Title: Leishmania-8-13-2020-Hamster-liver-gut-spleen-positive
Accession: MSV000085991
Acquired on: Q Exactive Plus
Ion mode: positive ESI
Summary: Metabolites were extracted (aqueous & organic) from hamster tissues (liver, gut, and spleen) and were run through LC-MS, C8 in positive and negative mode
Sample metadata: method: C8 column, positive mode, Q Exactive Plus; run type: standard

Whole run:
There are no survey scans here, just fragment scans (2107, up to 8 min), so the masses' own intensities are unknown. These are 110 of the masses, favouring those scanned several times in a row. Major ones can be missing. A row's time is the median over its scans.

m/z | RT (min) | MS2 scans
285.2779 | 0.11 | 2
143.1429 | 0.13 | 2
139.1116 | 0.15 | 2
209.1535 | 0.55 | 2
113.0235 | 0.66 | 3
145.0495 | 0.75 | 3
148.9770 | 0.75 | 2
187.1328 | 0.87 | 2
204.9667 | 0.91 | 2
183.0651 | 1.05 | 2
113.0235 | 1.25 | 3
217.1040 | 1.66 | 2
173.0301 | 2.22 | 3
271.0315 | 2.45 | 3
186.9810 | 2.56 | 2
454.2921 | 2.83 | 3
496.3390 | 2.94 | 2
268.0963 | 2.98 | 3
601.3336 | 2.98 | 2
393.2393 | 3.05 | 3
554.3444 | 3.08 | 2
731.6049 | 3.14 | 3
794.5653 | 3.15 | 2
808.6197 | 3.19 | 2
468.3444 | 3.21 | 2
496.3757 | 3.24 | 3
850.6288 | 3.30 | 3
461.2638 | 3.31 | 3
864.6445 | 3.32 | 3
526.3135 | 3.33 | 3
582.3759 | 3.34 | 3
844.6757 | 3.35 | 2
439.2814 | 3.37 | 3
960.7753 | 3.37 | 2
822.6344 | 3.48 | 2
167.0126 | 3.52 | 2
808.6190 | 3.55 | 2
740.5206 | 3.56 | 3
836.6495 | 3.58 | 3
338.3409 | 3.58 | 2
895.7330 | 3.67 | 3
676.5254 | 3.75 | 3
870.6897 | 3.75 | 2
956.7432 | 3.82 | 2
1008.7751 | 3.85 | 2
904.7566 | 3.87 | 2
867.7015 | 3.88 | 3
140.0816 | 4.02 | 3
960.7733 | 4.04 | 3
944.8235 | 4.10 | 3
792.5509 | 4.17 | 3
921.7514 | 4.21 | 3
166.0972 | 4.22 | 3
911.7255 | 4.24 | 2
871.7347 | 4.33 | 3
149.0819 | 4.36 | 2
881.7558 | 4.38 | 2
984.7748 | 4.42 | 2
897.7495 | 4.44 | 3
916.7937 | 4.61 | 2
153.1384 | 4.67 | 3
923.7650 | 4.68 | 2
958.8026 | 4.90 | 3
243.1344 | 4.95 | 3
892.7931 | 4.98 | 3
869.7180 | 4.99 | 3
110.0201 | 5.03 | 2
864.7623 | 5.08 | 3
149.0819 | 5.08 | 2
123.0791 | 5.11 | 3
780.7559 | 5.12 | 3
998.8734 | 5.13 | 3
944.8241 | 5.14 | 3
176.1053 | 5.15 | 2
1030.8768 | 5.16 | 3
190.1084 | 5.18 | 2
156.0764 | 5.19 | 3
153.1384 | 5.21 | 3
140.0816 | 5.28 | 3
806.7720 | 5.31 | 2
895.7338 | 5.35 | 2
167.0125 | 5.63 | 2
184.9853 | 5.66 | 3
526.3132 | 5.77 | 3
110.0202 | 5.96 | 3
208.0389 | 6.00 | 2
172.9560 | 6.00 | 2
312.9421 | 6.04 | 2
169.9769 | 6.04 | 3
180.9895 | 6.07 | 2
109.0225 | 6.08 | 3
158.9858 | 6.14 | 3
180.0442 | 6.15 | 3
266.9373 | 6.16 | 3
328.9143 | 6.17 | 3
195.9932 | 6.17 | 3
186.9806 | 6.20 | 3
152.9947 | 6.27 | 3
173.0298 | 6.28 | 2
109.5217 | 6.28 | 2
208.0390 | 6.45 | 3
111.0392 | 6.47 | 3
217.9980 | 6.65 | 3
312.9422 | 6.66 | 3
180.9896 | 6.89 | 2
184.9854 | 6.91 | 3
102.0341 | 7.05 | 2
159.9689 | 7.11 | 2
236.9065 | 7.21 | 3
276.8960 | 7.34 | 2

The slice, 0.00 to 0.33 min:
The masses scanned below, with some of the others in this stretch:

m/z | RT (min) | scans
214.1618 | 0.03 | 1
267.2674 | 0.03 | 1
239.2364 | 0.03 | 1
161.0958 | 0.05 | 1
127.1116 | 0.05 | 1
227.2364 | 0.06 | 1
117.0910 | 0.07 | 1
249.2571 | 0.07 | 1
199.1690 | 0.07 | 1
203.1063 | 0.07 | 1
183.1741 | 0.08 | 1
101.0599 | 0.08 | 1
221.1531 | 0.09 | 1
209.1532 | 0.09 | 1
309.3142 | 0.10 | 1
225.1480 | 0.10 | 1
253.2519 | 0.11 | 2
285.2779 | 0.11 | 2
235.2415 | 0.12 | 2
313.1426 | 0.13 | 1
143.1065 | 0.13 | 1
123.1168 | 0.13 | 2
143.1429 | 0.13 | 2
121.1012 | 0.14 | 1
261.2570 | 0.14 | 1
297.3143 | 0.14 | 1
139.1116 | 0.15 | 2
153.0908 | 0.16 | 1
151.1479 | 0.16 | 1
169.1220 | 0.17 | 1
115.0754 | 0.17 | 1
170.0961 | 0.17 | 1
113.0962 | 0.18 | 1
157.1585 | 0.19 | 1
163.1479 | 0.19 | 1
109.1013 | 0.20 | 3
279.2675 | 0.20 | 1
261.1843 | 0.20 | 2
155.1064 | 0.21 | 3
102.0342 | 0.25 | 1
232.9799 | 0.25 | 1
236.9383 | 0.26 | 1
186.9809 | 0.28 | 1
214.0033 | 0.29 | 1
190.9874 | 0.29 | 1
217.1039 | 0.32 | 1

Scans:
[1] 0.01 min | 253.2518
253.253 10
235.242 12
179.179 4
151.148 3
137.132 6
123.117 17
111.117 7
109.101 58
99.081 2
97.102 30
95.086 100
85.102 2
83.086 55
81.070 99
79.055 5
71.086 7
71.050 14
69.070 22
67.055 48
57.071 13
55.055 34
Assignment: Ion formula C17H33O+; adduct and structure open.
Peak assignments:
  55.055 = C4H7+
  57.071 = C4H9+
  67.055 = C5H7+
  69.070 = C5H9+
  71.050 = C4H7O+
  71.086 = C5H11+
  79.055 = C6H7+
  81.070 = C6H9+
  83.086 = C6H11+
  95.086 = C7H11+
  97.102 = C7H13+
  109.101 = C8H13+
  111.117 = C8H15+
  123.117 = C9H15+
  137.132 = C10H17+
  235.242 = C17H31+
  253.253 = C17H33O+ (precursor)

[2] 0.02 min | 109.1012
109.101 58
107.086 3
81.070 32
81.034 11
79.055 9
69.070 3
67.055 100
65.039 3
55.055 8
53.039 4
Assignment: Ion formula C8H13+; adduct and structure open.
Peak assignments:
  55.055 = C4H7+
  67.055 = C5H7+
  79.055 = C6H7+
  81.070 = C6H9+
  109.101 = C8H13+ (precursor)

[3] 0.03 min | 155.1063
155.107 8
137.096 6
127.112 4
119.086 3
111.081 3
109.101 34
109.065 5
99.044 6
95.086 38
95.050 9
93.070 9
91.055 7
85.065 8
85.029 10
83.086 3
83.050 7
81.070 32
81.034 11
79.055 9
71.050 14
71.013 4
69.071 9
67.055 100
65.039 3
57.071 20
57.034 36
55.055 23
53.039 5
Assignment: Likely formula C9H14O2 ([M+H]+, ion C9H15O2+).
Peak assignments:
  53.039 = C4H5+
  55.055 = C4H7+
  57.034 = C3H5O+
  57.071 = C4H9+
  67.055 = C5H7+
  69.071 = C5H9+
  71.050 = C4H7O+
  79.055 = C6H7+
  81.034 = C5H5O+
  81.070 = C6H9+
  83.050 = C5H7O+
  85.029 = C4H5O2+
  85.065 = C5H9O+
  91.055 = C7H7+
  93.070 = C7H9+
  95.050 = C6H7O+
  95.086 = C7H11+
  99.044 = C5H7O2+
  109.065 = C7H9O+
  109.101 = C8H13+
  137.096 = C9H13O+
  155.107 = C9H15O2+ (precursor)

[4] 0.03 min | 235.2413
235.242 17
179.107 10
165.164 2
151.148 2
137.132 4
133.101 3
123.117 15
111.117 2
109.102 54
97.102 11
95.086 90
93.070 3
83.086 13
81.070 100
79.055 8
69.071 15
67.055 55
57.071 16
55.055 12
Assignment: Ion formula C17H31+; adduct and structure open.
Chance of each structure:
  heptadeca-8,10-dien-7-ol, CCCCCCC=CC=CC(O)CCCCCC as [M+H-H2O]+, p=0.14
  heptadeca-9,11-dien-8-ol, CCCCCC=CC=CC(O)CCCCCCC as [M+H-H2O]+, p=0.14
  heptadeca-7,9-dien-6-ol, CCCCCCCC=CC=CC(O)CCCCC as [M+H-H2O]+, p=0.13
  3Z,6Z,9Z-Heptadecatriene, CCC=CCC=CCC=CCCCCCCC as [M+H]+, p=0.08
  something else, p=0.51
Peak assignments:
  55.055 = C4H7+
  57.071 = C4H9+
  67.055 = C5H7+
  69.071 = C5H9+
  79.055 = C6H7+
  81.070 = C6H9+
  83.086 = C6H11+
  95.086 = C7H11+
  97.102 = C7H13+
  109.102 = C8H13+
  123.117 = C9H15+
  137.132 = C10H17+
  235.242 = C17H31+ (precursor)

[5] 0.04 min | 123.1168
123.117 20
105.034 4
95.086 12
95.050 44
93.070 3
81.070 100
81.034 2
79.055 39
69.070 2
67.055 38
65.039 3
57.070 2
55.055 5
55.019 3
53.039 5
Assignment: Ion formula C9H15+; adduct and structure open.
Peak assignments:
  53.039 = C4H5+
  55.055 = C4H7+
  67.055 = C5H7+
  79.055 = C6H7+
  81.070 = C6H9+
  95.086 = C7H11+
  123.117 = C9H15+ (precursor)

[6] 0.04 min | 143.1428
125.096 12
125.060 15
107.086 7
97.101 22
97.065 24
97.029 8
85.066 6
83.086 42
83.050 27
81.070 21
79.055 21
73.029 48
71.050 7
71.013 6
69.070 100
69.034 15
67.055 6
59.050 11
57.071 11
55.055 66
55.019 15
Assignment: Likely formula C9H18O ([M+H]+, ion C9H19O+).
Peak assignments:
  55.055 = C4H7+
  57.071 = C4H9+
  59.050 = C3H7O+
  67.055 = C5H7+
  69.070 = C5H9+
  71.050 = C4H7O+
  81.070 = C6H9+
  83.086 = C6H11+
  85.066 = C5H9O+
  97.101 = C7H13+

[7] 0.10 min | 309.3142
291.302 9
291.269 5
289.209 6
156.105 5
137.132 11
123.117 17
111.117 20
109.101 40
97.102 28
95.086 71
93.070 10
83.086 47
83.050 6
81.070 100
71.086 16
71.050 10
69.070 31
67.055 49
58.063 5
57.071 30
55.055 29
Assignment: Ion formula C21H41O+; adduct and structure open.
Peak assignments:
  55.055 = C4H7+
  57.071 = C4H9+
  67.055 = C5H7+
  69.070 = C5H9+
  71.050 = C4H7O+
  71.086 = C5H11+
  81.070 = C6H9+
  83.050 = C5H7O+
  83.086 = C6H11+
  93.070 = C7H9+
  95.086 = C7H11+
  97.102 = C7H13+
  109.101 = C8H13+
  111.117 = C8H15+
  123.117 = C9H15+
  137.132 = C10H17+

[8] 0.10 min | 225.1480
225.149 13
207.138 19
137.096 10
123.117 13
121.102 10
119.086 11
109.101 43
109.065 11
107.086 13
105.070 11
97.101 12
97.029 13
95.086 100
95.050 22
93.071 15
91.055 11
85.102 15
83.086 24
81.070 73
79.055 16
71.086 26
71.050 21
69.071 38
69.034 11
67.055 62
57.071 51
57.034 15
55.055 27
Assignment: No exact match. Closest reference: Jasmonic acid, CCC=CCC1C(=O)CCC1CC(=O)O ([M+H]+ 211.1329), shifted by +14.0157 (+CH2). Likely C13H20O3, observed as [M+H]+. The scaffold is a hypothesis.
Peak assignments:
  55.055 = C4H7+
  57.034 = C3H5O+
  57.071 = C4H9+
  67.055 = C5H7+
  69.034 = C4H5O+
  69.071 = C5H9+
  71.050 = C4H7O+
  71.086 = C5H11+
  79.055 = C6H7+
  81.070 = C6H9+
  83.086 = C6H11+
  91.055 = C7H7+
  93.071 = C7H9+
  95.050 = C6H7O+
  95.086 = C7H11+
  105.070 = C8H9+
  107.086 = C8H11+
  109.065 = C7H9O+
  109.101 = C8H13+
  119.086 = C9H11+
  121.102 = C9H13+
  123.117 = C9H15+
  137.096 = C9H13O+
  225.149 = C13H21O3+ (precursor)

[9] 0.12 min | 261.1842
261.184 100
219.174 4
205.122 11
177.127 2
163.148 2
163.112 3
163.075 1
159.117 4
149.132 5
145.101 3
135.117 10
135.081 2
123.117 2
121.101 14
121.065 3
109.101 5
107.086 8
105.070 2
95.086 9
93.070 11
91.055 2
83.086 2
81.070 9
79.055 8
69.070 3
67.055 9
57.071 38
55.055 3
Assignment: Ion formula C17H25O2+; adduct and structure open.
Peak assignments:
  55.055 = C4H7+
  57.071 = C4H9+
  67.055 = C5H7+
  69.070 = C5H9+
  79.055 = C6H7+
  81.070 = C6H9+
  83.086 = C6H11+
  91.055 = C7H7+
  93.070 = C7H9+
  95.086 = C7H11+
  105.070 = C8H9+
  107.086 = C8H11+
  109.101 = C8H13+
  121.065 = C8H9O+
  121.101 = C9H13+
  123.117 = C9H15+
  135.081 = C9H11O+
  135.117 = C10H15+
  145.101 = C11H13+
  149.132 = C11H17+
  159.117 = C12H15+
  163.112 = C11H15O+
  163.148 = C12H19+
  177.127 = C12H17O+
  205.122 = C13H17O2+
  261.184 = C17H25O2+ (precursor)

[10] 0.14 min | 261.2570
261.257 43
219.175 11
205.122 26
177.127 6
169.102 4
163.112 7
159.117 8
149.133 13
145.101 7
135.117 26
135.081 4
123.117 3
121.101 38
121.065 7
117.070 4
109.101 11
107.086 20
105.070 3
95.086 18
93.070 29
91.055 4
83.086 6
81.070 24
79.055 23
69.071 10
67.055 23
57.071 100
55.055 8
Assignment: Ion formula C19H33+; adduct and structure open.
Peak assignments:
  55.055 = C4H7+
  57.071 = C4H9+
  67.055 = C5H7+
  69.071 = C5H9+
  79.055 = C6H7+
  81.070 = C6H9+
  83.086 = C6H11+
  93.070 = C7H9+
  95.086 = C7H11+
  107.086 = C8H11+
  109.101 = C8H13+
  121.101 = C9H13+
  135.117 = C10H15+
  149.133 = C11H17+
  261.257 = C19H33+ (precursor)

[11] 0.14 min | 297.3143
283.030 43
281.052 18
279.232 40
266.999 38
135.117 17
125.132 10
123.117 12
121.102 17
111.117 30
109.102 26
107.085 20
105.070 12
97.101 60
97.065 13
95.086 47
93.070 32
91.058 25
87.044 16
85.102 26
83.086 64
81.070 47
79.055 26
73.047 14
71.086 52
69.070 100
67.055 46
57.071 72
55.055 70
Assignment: Ion formula C20H41O+; adduct and structure open.
Peak assignments:
  55.055 = C4H7+
  57.071 = C4H9+
  67.055 = C5H7+
  69.070 = C5H9+
  71.086 = C5H11+
  81.070 = C6H9+
  83.086 = C6H11+
  85.102 = C6H13+
  95.086 = C7H11+
  97.101 = C7H13+
  109.102 = C8H13+
  111.117 = C8H15+
  123.117 = C9H15+
  125.132 = C9H17+

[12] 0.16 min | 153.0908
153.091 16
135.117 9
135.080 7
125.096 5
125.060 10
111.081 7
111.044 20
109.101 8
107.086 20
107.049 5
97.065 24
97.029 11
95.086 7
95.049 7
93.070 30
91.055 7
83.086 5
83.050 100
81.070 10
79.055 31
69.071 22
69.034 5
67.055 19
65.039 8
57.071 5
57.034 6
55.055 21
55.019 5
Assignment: Ion formula C9H13O2+; adduct and structure open.
Peak assignments:
  55.019 = C3H3O+
  55.055 = C4H7+
  57.034 = C3H5O+
  57.071 = C4H9+
  65.039 = C5H5+
  67.055 = C5H7+
  69.034 = C4H5O+
  69.071 = C5H9+
  79.055 = C6H7+
  81.070 = C6H9+
  83.050 = C5H7O+
  83.086 = C6H11+
  91.055 = C7H7+
  93.070 = C7H9+
  95.049 = C6H7O+
  95.086 = C7H11+
  97.029 = C5H5O2+
  97.065 = C6H9O+
  107.049 = C7H7O+
  107.086 = C8H11+
  109.101 = C8H13+
  111.044 = C6H7O2+
  111.081 = C7H11O+
  125.060 = C7H9O2+
  125.096 = C8H13O+
  135.080 = C9H11O+
  153.091 = C9H13O2+ (precursor)

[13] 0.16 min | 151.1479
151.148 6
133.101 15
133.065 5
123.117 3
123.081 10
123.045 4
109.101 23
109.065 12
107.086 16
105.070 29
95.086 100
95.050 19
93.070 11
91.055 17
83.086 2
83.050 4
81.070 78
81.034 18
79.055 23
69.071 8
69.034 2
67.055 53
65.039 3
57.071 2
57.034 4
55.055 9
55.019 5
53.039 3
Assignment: Ion formula C11H19+; adduct and structure open.
Peak assignments:
  55.055 = C4H7+
  67.055 = C5H7+
  69.071 = C5H9+
  79.055 = C6H7+
  81.070 = C6H9+
  93.070 = C7H9+
  95.086 = C7H11+
  107.086 = C8H11+
  109.101 = C8H13+
  151.148 = C11H19+ (precursor)

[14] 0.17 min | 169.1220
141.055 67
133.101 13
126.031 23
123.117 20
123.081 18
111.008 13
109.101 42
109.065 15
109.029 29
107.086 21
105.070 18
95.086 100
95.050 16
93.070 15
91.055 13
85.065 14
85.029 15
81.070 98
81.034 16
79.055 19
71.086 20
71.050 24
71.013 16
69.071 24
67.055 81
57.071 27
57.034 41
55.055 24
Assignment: Ion formula C10H17O2+; adduct and structure open.
Peak assignments:
  55.055 = C4H7+
  57.034 = C3H5O+
  57.071 = C4H9+
  67.055 = C5H7+
  69.071 = C5H9+
  71.013 = C3H3O2+
  71.050 = C4H7O+
  71.086 = C5H11+
  79.055 = C6H7+
  81.034 = C5H5O+
  81.070 = C6H9+
  85.029 = C4H5O2+
  85.065 = C5H9O+
  91.055 = C7H7+
  93.070 = C7H9+
  95.050 = C6H7O+
  95.086 = C7H11+
  105.070 = C8H9+
  107.086 = C8H11+
  109.065 = C7H9O+
  109.101 = C8H13+
  123.081 = C8H11O+
  123.117 = C9H15+
  133.101 = C10H13+

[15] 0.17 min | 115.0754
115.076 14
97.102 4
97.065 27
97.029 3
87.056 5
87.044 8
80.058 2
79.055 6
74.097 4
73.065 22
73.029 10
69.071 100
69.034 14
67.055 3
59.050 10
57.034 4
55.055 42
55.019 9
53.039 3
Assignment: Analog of Mevalolactone (CC1(O)CCOC(=O)C1); mass difference -15.9949, -O. Ion C6H11O2+, neutral C6H10O2. Likely change: one oxygen fewer (a deoxy form). The scaffold is a hypothesis.
Peak assignments:
  55.055 = C4H7+
  59.050 = C3H7O+
  67.055 = C5H7+
  69.034 = C4H5O+
  69.071 = C5H9+
  73.065 = C4H9O+
  79.055 = C6H7+
  87.044 = C4H7O2+
  97.065 = C6H9O+
  115.076 = C6H11O2+ (precursor)

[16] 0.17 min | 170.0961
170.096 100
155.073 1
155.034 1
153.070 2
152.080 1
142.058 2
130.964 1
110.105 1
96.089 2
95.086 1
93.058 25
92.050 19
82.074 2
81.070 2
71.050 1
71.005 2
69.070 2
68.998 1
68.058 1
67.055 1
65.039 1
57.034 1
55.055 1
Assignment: Ion formula C12H12N+; adduct and structure open.
Peak assignments:
  55.055 = C4H7+
  65.039 = C5H5+
  67.055 = C5H7+
  81.070 = C6H9+
  92.050 = C6H6N+
  93.058 = C6H7N+•
  153.070 = C12H9+
  170.096 = C12H12N+ (precursor)

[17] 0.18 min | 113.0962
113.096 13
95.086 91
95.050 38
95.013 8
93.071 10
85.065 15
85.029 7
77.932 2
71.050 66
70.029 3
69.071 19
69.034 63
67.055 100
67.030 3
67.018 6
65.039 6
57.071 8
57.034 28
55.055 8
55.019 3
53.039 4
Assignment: Ion formula C7H13O+; adduct and structure open.
Peak assignments:
  53.039 = C4H5+
  55.055 = C4H7+
  57.034 = C3H5O+
  57.071 = C4H9+
  65.039 = C5H5+
  67.055 = C5H7+
  69.034 = C4H5O+
  69.071 = C5H9+
  71.050 = C4H7O+
  85.065 = C5H9O+
  95.086 = C7H11+
  113.096 = C7H13O+ (precursor)

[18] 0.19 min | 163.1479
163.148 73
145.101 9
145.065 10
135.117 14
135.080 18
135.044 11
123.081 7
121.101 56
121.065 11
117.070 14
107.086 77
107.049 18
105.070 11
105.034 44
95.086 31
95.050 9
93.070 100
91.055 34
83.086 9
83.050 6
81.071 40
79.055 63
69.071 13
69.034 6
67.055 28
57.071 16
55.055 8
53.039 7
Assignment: Ion formula C12H19+; adduct and structure open.
Peak assignments:
  53.039 = C4H5+
  55.055 = C4H7+
  57.071 = C4H9+
  67.055 = C5H7+
  69.071 = C5H9+
  79.055 = C6H7+
  81.071 = C6H9+
  83.086 = C6H11+
  91.055 = C7H7+
  93.070 = C7H9+
  95.086 = C7H11+
  105.070 = C8H9+
  107.086 = C8H11+
  121.101 = C9H13+
  135.117 = C10H15+
  163.148 = C12H19+ (precursor)

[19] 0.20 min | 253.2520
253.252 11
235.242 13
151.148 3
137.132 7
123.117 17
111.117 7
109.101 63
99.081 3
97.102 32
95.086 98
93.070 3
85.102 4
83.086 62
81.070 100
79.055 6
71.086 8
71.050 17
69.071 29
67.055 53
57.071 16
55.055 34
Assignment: Ion formula C17H33O+; adduct and structure open.
Peak assignments:
  55.055 = C4H7+
  57.071 = C4H9+
  67.055 = C5H7+
  69.071 = C5H9+
  71.050 = C4H7O+
  71.086 = C5H11+
  79.055 = C6H7+
  81.070 = C6H9+
  83.086 = C6H11+
  95.086 = C7H11+
  97.102 = C7H13+
  109.101 = C8H13+
  111.117 = C8H15+
  123.117 = C9H15+
  137.132 = C10H17+
  235.242 = C17H31+
  253.252 = C17H33O+ (precursor)

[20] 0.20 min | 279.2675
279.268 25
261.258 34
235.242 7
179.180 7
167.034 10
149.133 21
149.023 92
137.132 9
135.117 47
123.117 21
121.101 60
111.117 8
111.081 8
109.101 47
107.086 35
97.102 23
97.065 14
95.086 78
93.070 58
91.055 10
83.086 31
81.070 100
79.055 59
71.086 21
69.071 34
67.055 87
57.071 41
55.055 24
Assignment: Ion formula C19H35O+; adduct and structure open.
Peak assignments:
  55.055 = C4H7+
  57.071 = C4H9+
  67.055 = C5H7+
  69.071 = C5H9+
  71.086 = C5H11+
  79.055 = C6H7+
  81.070 = C6H9+
  83.086 = C6H11+
  91.055 = C7H7+
  93.070 = C7H9+
  95.086 = C7H11+
  97.065 = C6H9O+
  97.102 = C7H13+
  107.086 = C8H11+
  109.101 = C8H13+
  111.081 = C7H11O+
  111.117 = C8H15+
  121.101 = C9H13+
  123.117 = C9H15+
  135.117 = C10H15+
  137.132 = C10H17+
  149.133 = C11H17+
  179.180 = C13H23+
  235.242 = C17H31+
  261.258 = C19H33+
  279.268 = C19H35O+ (precursor)

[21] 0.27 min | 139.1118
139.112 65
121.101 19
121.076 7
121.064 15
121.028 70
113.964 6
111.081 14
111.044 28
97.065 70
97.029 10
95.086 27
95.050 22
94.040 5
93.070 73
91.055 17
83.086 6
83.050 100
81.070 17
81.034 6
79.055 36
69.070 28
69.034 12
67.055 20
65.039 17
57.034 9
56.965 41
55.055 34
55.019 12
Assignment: Ion formula C9H15O+; adduct and structure open.
Peak assignments:
  55.019 = C3H3O+
  55.055 = C4H7+
  57.034 = C3H5O+
  65.039 = C5H5+
  67.055 = C5H7+
  69.034 = C4H5O+
  69.070 = C5H9+
  79.055 = C6H7+
  81.034 = C5H5O+
  81.070 = C6H9+
  83.050 = C5H7O+
  83.086 = C6H11+
  91.055 = C7H7+
  93.070 = C7H9+
  95.050 = C6H7O+
  95.086 = C7H11+
  97.065 = C6H9O+
  111.081 = C7H11O+
  121.101 = C9H13+
  139.112 = C9H15O+ (precursor)

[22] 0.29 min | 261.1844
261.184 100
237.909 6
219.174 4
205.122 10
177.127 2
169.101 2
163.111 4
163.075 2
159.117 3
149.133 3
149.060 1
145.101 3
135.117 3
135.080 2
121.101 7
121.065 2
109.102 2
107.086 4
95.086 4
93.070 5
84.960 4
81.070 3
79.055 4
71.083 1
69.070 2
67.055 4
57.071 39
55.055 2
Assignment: Ion formula C17H25O2+; adduct and structure open.
Chance of each structure for C17H24O2 [M+H]+:
  CC(=O)c1cc(C(C)(C)C)c(C=O)c(C(C)(C)C)c1 (in silico), p=0.10
  CC(C)(C)c1oc(C(C)(C)C)c2c1CC1CC(=O)C21, p=0.08
  CC(=O)C=C1C=C(C(C)(C)C)C(=O)C(C(C)(C)C)=C1, p=0.04
  3-(3,5-ditert-butyl-4-hydroxyphenyl)prop-1-en-1-one, CC(C)(C)c1cc(CC=C=O)cc(C(C)(C)C)c1O, p=0.04
  4-(2,6-ditert-butylpyran-4-ylidene)but-2-enal, CC(C)(C)C1=CC(=CC=CC=O)C=C(C(C)(C)C)O1, p=0.04
  something else, p=0.70
Peak assignments:
  57.071 = C4H9+
  67.055 = C5H7+
  79.055 = C6H7+
  81.070 = C6H9+
  93.070 = C7H9+
  95.086 = C7H11+
  107.086 = C8H11+
  109.102 = C8H13+
  121.065 = C8H9O+
  121.101 = C9H13+
  135.080 = C9H11O+
  135.117 = C10H15+
  145.101 = C11H13+
  149.133 = C11H17+
  159.117 = C12H15+
  163.111 = C11H15O+
  177.127 = C12H17O+
  205.122 = C13H17O2+
  219.174 = C15H23O+
  261.184 = C17H25O2+ (precursor)

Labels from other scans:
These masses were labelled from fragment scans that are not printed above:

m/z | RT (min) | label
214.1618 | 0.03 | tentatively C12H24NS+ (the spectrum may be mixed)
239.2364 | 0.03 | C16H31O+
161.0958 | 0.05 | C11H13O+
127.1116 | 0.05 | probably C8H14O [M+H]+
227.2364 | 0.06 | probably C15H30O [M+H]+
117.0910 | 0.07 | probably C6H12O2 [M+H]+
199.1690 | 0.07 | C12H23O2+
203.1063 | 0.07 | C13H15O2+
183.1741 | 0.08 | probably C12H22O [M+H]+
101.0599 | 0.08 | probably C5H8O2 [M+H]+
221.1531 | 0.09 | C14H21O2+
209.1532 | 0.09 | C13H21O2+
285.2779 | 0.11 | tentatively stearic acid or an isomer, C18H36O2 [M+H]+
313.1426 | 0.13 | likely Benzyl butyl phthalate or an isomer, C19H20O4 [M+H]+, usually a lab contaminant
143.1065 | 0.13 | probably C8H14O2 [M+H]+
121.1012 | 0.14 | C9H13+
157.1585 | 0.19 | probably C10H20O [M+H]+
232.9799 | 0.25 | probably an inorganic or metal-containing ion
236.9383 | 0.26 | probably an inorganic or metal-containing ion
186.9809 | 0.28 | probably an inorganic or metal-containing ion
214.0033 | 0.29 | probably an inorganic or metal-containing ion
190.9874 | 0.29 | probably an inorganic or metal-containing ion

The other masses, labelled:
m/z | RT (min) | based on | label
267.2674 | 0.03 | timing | probably [M+H-H2O]+ of the molecule that gives 285.2779 (tentatively stearic acid or an isomer)
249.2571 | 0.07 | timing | probably [M+H-2H2O]+ of the molecule that gives 285.2779 (tentatively stearic acid or an isomer)
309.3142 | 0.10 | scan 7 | C21H41O+
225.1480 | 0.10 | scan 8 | probably C13H20O3 [M+H]+
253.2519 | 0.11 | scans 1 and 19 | C17H33O+
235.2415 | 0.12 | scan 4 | C17H31+
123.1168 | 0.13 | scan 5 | C9H15+
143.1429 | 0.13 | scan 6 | probably C9H18O [M+H]+
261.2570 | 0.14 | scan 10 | C19H33+
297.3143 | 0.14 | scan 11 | C20H41O+
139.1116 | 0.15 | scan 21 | C9H15O+
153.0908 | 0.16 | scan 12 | C9H13O2+
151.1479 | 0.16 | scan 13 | C11H19+
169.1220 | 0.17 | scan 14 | C10H17O2+
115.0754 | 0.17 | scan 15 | C6H11O2+
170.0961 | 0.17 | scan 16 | C12H12N+
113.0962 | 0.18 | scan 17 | C7H13O+
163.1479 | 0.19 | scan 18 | C12H19+
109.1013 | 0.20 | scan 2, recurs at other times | C8H13+ (perhaps background, or a peak's tail)
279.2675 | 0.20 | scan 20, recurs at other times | C19H35O+ (perhaps background, or a peak's tail)
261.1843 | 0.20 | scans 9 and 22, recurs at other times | C17H25O2+ (perhaps background, or a peak's tail)
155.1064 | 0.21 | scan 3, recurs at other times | probably C9H14O2 [M+H]+ (perhaps background, or a peak's tail)
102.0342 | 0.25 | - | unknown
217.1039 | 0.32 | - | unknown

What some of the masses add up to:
- At 0.11 min, 3 masses probably come from one molecule, tentatively stearic acid or an isomer (C18H36O2): 285.2779 [M+H]+, 267.2674 [M+H-H2O]+ and 249.2571 [M+H-2H2O]+.